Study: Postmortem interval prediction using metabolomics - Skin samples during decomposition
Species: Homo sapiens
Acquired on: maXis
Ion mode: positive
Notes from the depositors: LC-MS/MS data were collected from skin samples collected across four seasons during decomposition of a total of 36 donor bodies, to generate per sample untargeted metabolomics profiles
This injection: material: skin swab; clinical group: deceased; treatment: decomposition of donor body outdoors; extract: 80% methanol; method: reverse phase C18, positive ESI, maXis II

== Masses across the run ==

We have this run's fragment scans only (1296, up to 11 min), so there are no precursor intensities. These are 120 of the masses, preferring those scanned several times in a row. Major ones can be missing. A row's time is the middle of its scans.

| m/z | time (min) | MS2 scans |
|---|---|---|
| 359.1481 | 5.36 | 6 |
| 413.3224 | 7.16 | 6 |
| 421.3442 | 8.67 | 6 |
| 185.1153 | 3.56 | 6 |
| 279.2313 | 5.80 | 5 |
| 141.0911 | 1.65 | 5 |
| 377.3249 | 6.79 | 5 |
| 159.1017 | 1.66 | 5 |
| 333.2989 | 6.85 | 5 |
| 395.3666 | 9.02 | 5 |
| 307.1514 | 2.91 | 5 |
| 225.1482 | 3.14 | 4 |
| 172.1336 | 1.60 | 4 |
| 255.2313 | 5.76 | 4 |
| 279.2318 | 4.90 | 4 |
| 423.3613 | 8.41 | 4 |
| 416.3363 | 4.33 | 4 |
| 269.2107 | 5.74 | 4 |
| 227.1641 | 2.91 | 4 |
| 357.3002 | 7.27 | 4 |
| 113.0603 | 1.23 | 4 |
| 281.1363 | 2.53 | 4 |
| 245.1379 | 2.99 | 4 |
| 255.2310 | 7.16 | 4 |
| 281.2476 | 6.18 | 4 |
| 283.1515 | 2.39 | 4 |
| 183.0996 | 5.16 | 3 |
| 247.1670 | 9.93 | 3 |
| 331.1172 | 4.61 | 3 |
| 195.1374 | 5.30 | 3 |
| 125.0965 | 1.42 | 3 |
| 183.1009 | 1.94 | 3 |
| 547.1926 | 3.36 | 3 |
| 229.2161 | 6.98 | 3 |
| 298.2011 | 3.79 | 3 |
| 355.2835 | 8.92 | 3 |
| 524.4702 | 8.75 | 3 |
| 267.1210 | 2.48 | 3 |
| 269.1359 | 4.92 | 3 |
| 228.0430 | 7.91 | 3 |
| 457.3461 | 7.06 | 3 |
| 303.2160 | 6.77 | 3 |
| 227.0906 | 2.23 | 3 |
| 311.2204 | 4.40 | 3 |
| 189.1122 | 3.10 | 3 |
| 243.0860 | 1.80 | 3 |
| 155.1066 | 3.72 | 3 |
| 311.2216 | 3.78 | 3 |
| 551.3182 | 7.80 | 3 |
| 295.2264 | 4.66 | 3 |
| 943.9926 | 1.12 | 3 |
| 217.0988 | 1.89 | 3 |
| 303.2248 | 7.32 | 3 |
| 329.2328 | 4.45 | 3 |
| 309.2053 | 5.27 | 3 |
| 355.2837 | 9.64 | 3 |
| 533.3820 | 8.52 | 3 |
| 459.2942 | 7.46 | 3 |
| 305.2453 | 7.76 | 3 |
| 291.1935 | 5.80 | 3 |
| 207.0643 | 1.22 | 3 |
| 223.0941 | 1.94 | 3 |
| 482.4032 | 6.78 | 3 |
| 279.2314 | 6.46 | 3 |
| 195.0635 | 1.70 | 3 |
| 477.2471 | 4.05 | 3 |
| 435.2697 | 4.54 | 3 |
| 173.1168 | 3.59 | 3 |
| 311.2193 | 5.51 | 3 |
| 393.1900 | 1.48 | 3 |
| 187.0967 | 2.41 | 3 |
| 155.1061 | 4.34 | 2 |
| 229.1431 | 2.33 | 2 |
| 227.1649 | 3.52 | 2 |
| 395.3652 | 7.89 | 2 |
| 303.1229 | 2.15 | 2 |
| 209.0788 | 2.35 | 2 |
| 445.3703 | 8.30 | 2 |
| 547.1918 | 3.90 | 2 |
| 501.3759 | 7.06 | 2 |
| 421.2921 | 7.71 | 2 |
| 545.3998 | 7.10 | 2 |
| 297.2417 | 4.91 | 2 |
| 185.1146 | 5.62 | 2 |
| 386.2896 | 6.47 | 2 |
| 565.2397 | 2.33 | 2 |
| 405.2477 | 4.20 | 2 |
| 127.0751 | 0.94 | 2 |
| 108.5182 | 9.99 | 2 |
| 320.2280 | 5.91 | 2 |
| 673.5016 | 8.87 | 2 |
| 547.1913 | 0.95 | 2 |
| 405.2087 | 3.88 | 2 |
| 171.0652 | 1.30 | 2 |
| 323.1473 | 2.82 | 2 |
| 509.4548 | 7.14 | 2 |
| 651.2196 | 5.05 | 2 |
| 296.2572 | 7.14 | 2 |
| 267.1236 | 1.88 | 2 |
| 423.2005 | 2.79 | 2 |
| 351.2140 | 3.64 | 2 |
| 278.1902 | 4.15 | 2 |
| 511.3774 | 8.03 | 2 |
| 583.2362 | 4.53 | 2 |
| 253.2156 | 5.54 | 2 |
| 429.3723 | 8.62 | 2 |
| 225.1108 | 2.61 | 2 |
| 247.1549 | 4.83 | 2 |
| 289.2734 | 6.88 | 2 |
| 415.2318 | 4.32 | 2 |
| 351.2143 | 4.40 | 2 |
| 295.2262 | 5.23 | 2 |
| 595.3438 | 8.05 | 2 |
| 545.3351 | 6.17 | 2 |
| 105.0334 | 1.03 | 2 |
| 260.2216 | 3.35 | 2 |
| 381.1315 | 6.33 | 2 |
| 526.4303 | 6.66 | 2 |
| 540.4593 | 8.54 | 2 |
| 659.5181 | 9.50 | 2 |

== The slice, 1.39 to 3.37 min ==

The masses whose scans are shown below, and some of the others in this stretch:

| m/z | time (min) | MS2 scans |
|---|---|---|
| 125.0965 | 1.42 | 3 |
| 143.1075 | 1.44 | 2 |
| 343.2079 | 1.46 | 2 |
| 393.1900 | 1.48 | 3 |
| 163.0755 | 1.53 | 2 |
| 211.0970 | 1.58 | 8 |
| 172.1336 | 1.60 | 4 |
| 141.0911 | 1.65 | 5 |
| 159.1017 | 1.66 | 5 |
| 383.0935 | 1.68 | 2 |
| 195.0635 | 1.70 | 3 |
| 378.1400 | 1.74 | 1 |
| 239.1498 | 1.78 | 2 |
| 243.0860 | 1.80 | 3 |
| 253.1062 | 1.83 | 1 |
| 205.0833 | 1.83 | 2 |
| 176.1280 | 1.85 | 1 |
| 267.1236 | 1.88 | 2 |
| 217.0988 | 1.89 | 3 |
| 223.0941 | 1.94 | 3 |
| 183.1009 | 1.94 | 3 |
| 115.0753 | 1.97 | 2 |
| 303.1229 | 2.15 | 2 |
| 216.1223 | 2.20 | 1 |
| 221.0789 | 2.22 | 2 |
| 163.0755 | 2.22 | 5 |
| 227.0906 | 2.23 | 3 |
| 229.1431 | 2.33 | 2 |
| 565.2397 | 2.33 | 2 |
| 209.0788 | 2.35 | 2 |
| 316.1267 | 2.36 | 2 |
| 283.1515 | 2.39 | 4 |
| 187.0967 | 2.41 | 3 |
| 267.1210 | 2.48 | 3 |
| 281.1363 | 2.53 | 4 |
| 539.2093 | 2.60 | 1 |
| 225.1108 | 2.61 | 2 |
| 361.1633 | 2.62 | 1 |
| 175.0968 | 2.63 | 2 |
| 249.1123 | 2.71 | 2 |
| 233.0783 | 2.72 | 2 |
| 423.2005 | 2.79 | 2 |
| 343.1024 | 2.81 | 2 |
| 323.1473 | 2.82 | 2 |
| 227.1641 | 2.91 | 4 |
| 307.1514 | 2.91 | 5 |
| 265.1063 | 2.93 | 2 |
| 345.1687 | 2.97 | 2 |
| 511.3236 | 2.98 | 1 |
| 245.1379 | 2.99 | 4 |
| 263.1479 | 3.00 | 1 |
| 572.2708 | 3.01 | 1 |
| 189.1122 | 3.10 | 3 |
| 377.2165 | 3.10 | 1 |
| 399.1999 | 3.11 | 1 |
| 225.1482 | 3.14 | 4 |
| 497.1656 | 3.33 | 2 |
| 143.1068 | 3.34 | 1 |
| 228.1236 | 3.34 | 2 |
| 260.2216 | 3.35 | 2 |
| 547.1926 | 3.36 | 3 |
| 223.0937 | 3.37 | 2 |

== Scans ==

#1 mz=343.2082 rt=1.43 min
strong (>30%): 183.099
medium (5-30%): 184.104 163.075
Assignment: Composition C16H32NaO6+; not identified further.
Peak assignments: 163.075 C10H11O2+; 183.099 C8H16NaO3+ (loss of C8H16O3)

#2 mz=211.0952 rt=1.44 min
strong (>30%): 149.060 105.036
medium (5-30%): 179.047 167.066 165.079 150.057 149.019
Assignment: C11H15O4+; most likely C11H14O4 as [M+H]+. No structure assigned. This scan alone may not settle the call.
Peak assignments: 149.060 C9H9O2+ (loss of C2H6O2)
Possible structures for C11H14O4 [M+H]+ (probability): 2-(2-Hydroxyethoxy)ethyl benzoate, O=C(OCCOCCO)c1ccccc1, p=0.43; none of these, p=0.57

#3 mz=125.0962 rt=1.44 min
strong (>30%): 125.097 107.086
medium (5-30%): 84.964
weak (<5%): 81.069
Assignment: C8H13O+; most likely C8H12O as [M+H]+. No structure assigned.
Peak assignments: 81.069 C6H9+ (loss of C2H4O); 107.086 C8H11+ (loss of H2O); 125.097 C8H13O+ precursor
Possible structures for C8H12O [M+H]+ (probability): 2,3-Dimethyl-2-cyclohexen-1-one, CC1=C(C)C(=O)CCC1, p=0.15; 9-oxabicyclo[4.2.1]non-1(8)-ene, C1=C2CCCCC(C1)O2, p=0.04; none of these, p=0.81

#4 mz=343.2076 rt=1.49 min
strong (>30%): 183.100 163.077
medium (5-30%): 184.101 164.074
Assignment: Composition C16H32NaO6+; not identified further.
Peak assignments: 163.077 C10H11O2+; 183.100 C8H16NaO3+ (loss of C8H16O3)

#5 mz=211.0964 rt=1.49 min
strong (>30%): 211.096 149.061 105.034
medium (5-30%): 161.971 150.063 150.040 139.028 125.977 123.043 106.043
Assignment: [M+H]+ of C11H14O4, probably 2-(2-Hydroxyethoxy)ethyl benzoate, O=C(OCCOCCO)c1ccccc1. Class: Benzene and substituted derivatives.
Peak assignments: 105.034 C7H5O+ benzoyl; 123.043 C7H7O2+ (*OC(=O)c1ccccc1); 149.061 C9H9O2+ (*CCOC(=O)c1ccccc1); 211.096 C11H15O4+ precursor
Possible structures for C11H14O4 [M+H]+ (probability): 2-(2-Hydroxyethoxy)ethyl benzoate, O=C(OCCOCCO)c1ccccc1, p=0.73; none of these, p=0.27

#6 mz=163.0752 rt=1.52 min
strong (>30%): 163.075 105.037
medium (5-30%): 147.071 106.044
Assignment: Tentative composition C10H11O2+.

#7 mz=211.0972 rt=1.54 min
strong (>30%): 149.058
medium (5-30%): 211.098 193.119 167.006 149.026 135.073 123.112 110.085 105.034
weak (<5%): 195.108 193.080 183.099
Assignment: [M+H]+ of C11H14O4, probably 2-(2-Hydroxyethoxy)ethyl benzoate, O=C(OCCOCCO)c1ccccc1. Class: Benzene and substituted derivatives. This scan alone may not settle the call.
Peak assignments: 105.034 C7H5O+ benzoyl; 149.058 C9H9O2+ (*CCOC(=O)c1ccccc1); 211.098 C11H15O4+ precursor
Possible structures for C11H14O4 [M+H]+ (probability): 2-(2-Hydroxyethoxy)ethyl benzoate, O=C(OCCOCCO)c1ccccc1, p=0.77; none of these, p=0.23

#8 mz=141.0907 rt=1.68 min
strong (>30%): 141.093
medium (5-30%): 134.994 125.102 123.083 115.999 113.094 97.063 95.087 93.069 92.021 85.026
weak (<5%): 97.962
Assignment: C8H13O2+; most likely C8H12O2 as [M+H]+. No structure assigned.
Peak assignments: 93.069 C7H9+ (loss of CH4O2); 95.087 C7H11+ (loss of CH2O2); 97.063 C6H9O+ (loss of C2H4O); 113.094 C7H13O+ (loss of CO); 141.093 C8H13O2+ precursor
Possible structures for C8H12O2 [M+H]+ (probability): 3,3-dimethylcyclopentene-1-carboxylic acid, CC1(C)C=C(C(=O)O)CC1, p=0.11; 5-oxooct-6-enal, CC=CC(=O)CCCC=O, p=0.04; 6-methyl-5-oxohept-6-enal, C=C(C)C(=O)CCCC=O, p=0.04; none of these, p=0.81

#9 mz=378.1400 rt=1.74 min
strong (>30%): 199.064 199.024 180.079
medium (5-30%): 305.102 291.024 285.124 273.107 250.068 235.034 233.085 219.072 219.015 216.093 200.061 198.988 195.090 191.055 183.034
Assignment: Tentative formulas, best first: C19H19F3N3O2+, score 0.42. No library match.

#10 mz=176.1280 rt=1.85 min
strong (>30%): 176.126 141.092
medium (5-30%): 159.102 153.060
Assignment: Composition C8H18NO3+; not identified further.
Peak assignments: 141.092 C8H13O2+ (loss of H2O + NH3); 159.102 C8H15O3+ (loss of NH3)

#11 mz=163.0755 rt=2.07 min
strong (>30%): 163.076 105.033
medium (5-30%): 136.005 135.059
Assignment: Composition C10H11O2+; not identified further. Possibly formed in the source.
Peak assignments: 105.033 C7H5O+ (loss of C3H6O); 163.076 C10H11O2+ precursor

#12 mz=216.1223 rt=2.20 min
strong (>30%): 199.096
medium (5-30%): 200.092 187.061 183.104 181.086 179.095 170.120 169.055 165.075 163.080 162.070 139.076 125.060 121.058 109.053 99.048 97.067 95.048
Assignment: Composition C10H18NO4+; not identified further.
Peak assignments: 95.048 C6H7O+ (loss of C4H11NO3); 125.060 C7H9O2+ (loss of C3H9NO2); 139.076 C8H11O2+ (loss of C2H7NO2); 181.086 C10H13O3+ (loss of H2O + NH3); 199.096 C10H15O4+ (loss of NH3); 200.092 C9H14NO4+ (loss of CH4)

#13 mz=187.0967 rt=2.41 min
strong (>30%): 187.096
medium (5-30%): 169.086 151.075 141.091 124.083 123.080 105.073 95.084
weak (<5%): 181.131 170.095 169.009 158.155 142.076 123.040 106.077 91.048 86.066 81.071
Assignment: C9H15O4+; most likely C9H14O4 as [M+H]+. No structure assigned.
Peak assignments: 81.071 C6H9+ (loss of C3H6O4); 95.084 C7H11+ (loss of C2H4O4); 123.080 C8H11O+ (loss of CH2O2 + H2O); 141.091 C8H13O2+ (loss of CH2O2); 151.075 C9H11O2+ (loss of 2 H2O); 169.086 C9H13O3+ (loss of H2O); 187.096 C9H15O4+ precursor

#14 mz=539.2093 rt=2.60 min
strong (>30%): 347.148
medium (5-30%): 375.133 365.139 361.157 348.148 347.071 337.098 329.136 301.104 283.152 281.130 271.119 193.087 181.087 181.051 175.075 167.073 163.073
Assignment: Tentative formulas, best first: C21H35N2O14+, score 0.08. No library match.

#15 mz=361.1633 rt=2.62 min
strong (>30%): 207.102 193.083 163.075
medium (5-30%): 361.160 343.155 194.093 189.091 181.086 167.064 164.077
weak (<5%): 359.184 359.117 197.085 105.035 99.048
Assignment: Composition C20H25O6+; not identified further.
Peak assignments: 105.035 C7H5O+; 163.075 C10H11O2+ (loss of C10H14O4); 181.086 C10H13O3+ (loss of C10H12O3); 189.091 C12H13O2+ (loss of C8H12O4); 207.102 C12H15O3+ (loss of C8H10O3); 343.155 C20H23O5+ (loss of H2O)

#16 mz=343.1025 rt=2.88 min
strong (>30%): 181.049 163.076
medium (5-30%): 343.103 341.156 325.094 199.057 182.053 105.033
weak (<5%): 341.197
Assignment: Composition C15H19O9+; not identified further.
Peak assignments: 105.033 C7H5O+; 163.076 C10H11O2+ (loss of C5H8O7); 181.049 C9H9O4+ (loss of C6H10O5); 325.094 C15H17O8+ (loss of H2O); 343.103 C15H19O9+ precursor

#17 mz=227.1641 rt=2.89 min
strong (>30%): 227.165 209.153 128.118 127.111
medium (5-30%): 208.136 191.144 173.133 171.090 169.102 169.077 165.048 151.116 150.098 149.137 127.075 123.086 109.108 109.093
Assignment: Composition C13H23O3+; not identified further.
Peak assignments: 127.075 C7H11O2+ (loss of C6H12O); 127.111 C8H15O+ (loss of C5H8O2); 173.133 C13H17+ (loss of 3 H2O); 191.144 C13H19O+ (loss of 2 H2O); 209.153 C13H21O2+ (loss of H2O); 227.165 C13H23O3+ precursor
Possible structures for C13H22O3 [M+H]+ (probability): Boscialin, CC(=O)C=CC1(O)C(C)CC(O)CC1(C)C, p=0.14; 6-heptyl-2-hydroxy-6-methyl-2H-pyran-5-one, CCCCCCCC1(C)OC(O)C=CC1=O, p=0.03; none of these, p=0.83

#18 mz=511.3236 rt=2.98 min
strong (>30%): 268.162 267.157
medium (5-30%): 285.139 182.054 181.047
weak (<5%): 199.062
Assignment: Composition C26H48NaO8+; not identified further.
Peak assignments: 181.047 C7H10NaO4+; 199.062 C9H11O5+

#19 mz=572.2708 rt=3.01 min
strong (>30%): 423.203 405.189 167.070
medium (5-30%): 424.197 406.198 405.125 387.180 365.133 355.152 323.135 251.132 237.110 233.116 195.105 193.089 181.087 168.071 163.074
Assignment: Composition C27H42NO12+; not identified further. Class: Lignan glycosides.
Peak assignments: 163.074 C10H11O2+; 167.070 C9H11O3+; 181.087 C10H13O3+; 233.116 C14H17O3+; 237.110 C13H17O4+; 323.135 C13H23O9+; 405.189 C22H29O7+ (loss of C5H13NO5); 423.203 C22H31O8+ (loss of C5H11NO4); 424.197 C21H30NO8+ (loss of C6H12O4)

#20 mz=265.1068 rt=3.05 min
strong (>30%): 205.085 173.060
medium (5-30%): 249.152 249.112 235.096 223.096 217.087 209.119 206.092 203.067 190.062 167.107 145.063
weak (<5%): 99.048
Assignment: Composition C14H17O5+; not identified further.
Peak assignments: 145.063 C10H9O+ (loss of C4H8O4); 167.107 C10H15O2+ (loss of C4H2O3); 173.060 C11H9O2+ (loss of C3H8O3); 205.085 C12H13O3+ (loss of C2H4O2); 209.119 C12H17O3+ (loss of C2O2); 217.087 C13H13O3+ (loss of CH4O2); 223.096 C12H15O4+ (loss of C2H2O); 235.096 C13H15O4+ (loss of CH2O)
Possible structures for C14H16O5 [M+H]+ (probability): COC(=O)C=CC=Cc1cc(OC)c(O)c(OC)c1, p=0.13; none of these, p=0.87

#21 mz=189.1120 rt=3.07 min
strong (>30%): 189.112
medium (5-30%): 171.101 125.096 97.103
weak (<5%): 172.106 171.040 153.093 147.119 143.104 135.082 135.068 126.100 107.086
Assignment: Neutral formula C9H16O4 ([M+H]+); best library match Azelaic acid, SMILES O=C(O)CCCCCCCC(=O)O. In shorthand, FA 9:1;O2. Belongs to Lipids and lipid-like molecules / Fatty Acyls.
Peak assignments: 97.103 C7H13+ (loss of C2H4O4); 107.086 C8H11+; 125.096 C8H13O+ (loss of CH2O2 + H2O); 135.082 C9H11O+ (loss of 3 H2O); 153.093 C9H13O2+ (loss of 2 H2O); 171.101 C9H15O3+ (loss of H2O); 189.112 C9H17O4+ precursor

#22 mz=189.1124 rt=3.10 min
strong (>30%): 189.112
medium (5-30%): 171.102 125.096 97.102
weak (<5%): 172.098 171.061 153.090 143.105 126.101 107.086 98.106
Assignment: Neutral formula C9H16O4 ([M+H]+); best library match Azelaic acid, SMILES O=C(O)CCCCCCCC(=O)O. (Fatty Acyls).
Peak assignments: 97.102 C7H13+ (loss of C2H4O4); 107.086 C8H11+; 125.096 C8H13O+ (loss of CH2O2 + H2O); 143.105 C8H15O2+ (loss of CH2O2); 153.090 C9H13O2+ (loss of 2 H2O); 171.102 C9H15O3+ (loss of H2O); 189.112 C9H17O4+ precursor

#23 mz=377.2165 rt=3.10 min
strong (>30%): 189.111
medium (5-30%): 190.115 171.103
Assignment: Elutes with scan 21, and the two masses fit one molecule, C9H16O4, as [M+H]+ there and [2M+H]+ here. The ion is then C18H33O8+.
Peak assignments: 171.103 C9H15O3+; 189.111 C9H17O4+ (loss of C9H16O4)

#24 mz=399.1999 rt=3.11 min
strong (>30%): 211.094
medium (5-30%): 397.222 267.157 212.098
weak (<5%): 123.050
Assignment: Comes out with scan 21, and the two masses fit one molecule, C9H16O4, as [M+H]+ there and [2M+Na]+ here. That would make the ion C18H32NaO8+.
Peak assignments: 267.157 C13H24NaO4+ (loss of C5H8O4)

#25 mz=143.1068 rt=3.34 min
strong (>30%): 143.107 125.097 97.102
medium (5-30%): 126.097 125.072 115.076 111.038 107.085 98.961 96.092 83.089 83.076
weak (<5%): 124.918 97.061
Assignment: C8H15O2+; most likely C8H14O2 as [M+H]+. No structure assigned. Class: Lactones.
Peak assignments: 97.102 C7H13+ (loss of CH2O2); 107.085 C8H11+ (loss of 2 H2O); 115.076 C6H11O2+ (loss of C2H4); 125.097 C8H13O+ (loss of H2O); 143.107 C8H15O2+ precursor
Possible structures for C8H14O2 [M+H]+ (probability): CCCC1CCCC(=O)O1, p=0.28; gamma-Octanolactone, CCCCC1CCC(=O)O1, p=0.12; none of these, p=0.60

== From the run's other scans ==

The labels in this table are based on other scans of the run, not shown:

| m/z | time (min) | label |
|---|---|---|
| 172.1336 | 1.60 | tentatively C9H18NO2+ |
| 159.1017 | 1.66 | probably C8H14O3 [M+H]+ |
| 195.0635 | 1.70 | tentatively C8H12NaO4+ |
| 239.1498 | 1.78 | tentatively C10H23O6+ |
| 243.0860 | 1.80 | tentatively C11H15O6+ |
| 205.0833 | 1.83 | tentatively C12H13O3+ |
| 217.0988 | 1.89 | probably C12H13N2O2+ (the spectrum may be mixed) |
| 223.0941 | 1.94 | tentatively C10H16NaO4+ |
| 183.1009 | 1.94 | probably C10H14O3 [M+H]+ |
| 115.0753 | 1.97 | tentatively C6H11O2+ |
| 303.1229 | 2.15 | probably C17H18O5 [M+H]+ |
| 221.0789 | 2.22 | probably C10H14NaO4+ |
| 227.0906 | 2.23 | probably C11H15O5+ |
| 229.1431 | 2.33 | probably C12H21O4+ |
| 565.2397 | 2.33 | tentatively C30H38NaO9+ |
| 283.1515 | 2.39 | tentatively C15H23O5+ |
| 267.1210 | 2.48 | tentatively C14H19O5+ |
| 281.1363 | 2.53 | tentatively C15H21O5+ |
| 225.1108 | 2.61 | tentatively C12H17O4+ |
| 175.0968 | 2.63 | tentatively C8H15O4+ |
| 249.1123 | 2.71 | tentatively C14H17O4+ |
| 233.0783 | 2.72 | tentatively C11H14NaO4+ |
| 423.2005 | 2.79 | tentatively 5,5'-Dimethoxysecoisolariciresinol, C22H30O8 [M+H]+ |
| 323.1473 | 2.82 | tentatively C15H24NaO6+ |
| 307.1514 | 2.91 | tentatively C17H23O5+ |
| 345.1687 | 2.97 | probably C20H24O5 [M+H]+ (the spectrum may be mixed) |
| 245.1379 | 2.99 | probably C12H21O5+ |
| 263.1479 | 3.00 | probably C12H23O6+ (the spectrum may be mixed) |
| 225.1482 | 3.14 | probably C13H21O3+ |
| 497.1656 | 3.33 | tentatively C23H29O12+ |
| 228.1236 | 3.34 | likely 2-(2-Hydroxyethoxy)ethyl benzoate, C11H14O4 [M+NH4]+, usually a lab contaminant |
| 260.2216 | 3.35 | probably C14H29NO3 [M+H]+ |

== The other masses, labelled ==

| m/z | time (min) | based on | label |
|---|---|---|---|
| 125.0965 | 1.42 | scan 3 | probably C8H12O [M+H]+ |
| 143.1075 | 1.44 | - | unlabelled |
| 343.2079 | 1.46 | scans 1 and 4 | C16H32NaO6+ |
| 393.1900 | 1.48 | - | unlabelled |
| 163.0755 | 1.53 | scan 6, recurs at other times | tentatively C10H11O2+ (perhaps background, or a peak's tail) |
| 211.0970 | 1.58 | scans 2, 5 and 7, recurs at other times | likely 2-(2-Hydroxyethoxy)ethyl benzoate, C11H14O4 [M+H]+, usually a lab contaminant (perhaps background, or a peak's tail) |
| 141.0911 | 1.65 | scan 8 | probably C8H12O2 [M+H]+ |
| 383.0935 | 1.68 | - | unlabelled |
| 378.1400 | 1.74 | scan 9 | unlabelled |
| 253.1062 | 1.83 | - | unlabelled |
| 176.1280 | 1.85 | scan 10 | C8H18NO3+ |
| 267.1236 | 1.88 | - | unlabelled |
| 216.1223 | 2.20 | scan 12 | C10H18NO4+ |
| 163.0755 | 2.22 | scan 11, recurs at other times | C10H11O2+ (perhaps background, or a peak's tail) |
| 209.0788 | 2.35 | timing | probably [M+Na]+ of the molecule that gives 187.0967 (C9H14O4) |
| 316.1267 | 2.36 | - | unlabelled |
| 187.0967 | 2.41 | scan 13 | probably C9H14O4 [M+H]+ |
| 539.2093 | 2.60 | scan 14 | unlabelled |
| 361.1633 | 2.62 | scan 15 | C20H25O6+ |
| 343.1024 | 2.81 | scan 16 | C15H19O9+ |
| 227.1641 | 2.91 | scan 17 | C13H23O3+ |
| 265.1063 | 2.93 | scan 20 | C14H17O5+ |
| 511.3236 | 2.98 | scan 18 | C26H48NaO8+ |
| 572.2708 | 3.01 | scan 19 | C27H42NO12+ |
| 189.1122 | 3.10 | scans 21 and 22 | putatively Azelaic acid, C9H16O4 [M+H]+ |
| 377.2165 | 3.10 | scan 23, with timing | probably [2M+H]+ of the molecule that gives 189.1122 (putatively Azelaic acid) |
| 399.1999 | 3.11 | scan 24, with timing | probably [2M+Na]+ of the molecule that gives 189.1122 (putatively Azelaic acid) |
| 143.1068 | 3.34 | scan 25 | probably C8H14O2 [M+H]+ |
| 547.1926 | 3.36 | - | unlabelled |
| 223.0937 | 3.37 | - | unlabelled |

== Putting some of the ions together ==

- At 2.41 min, 2 masses probably come from one molecule, C9H14O4: 187.0967 [M+H]+ and 209.0788 [M+Na]+.
- At 3.10 min, 3 masses probably come from one molecule, putatively Azelaic acid (C9H16O4): 189.1122 [M+H]+, 377.2165 [2M+H]+ and 399.1999 [2M+Na]+.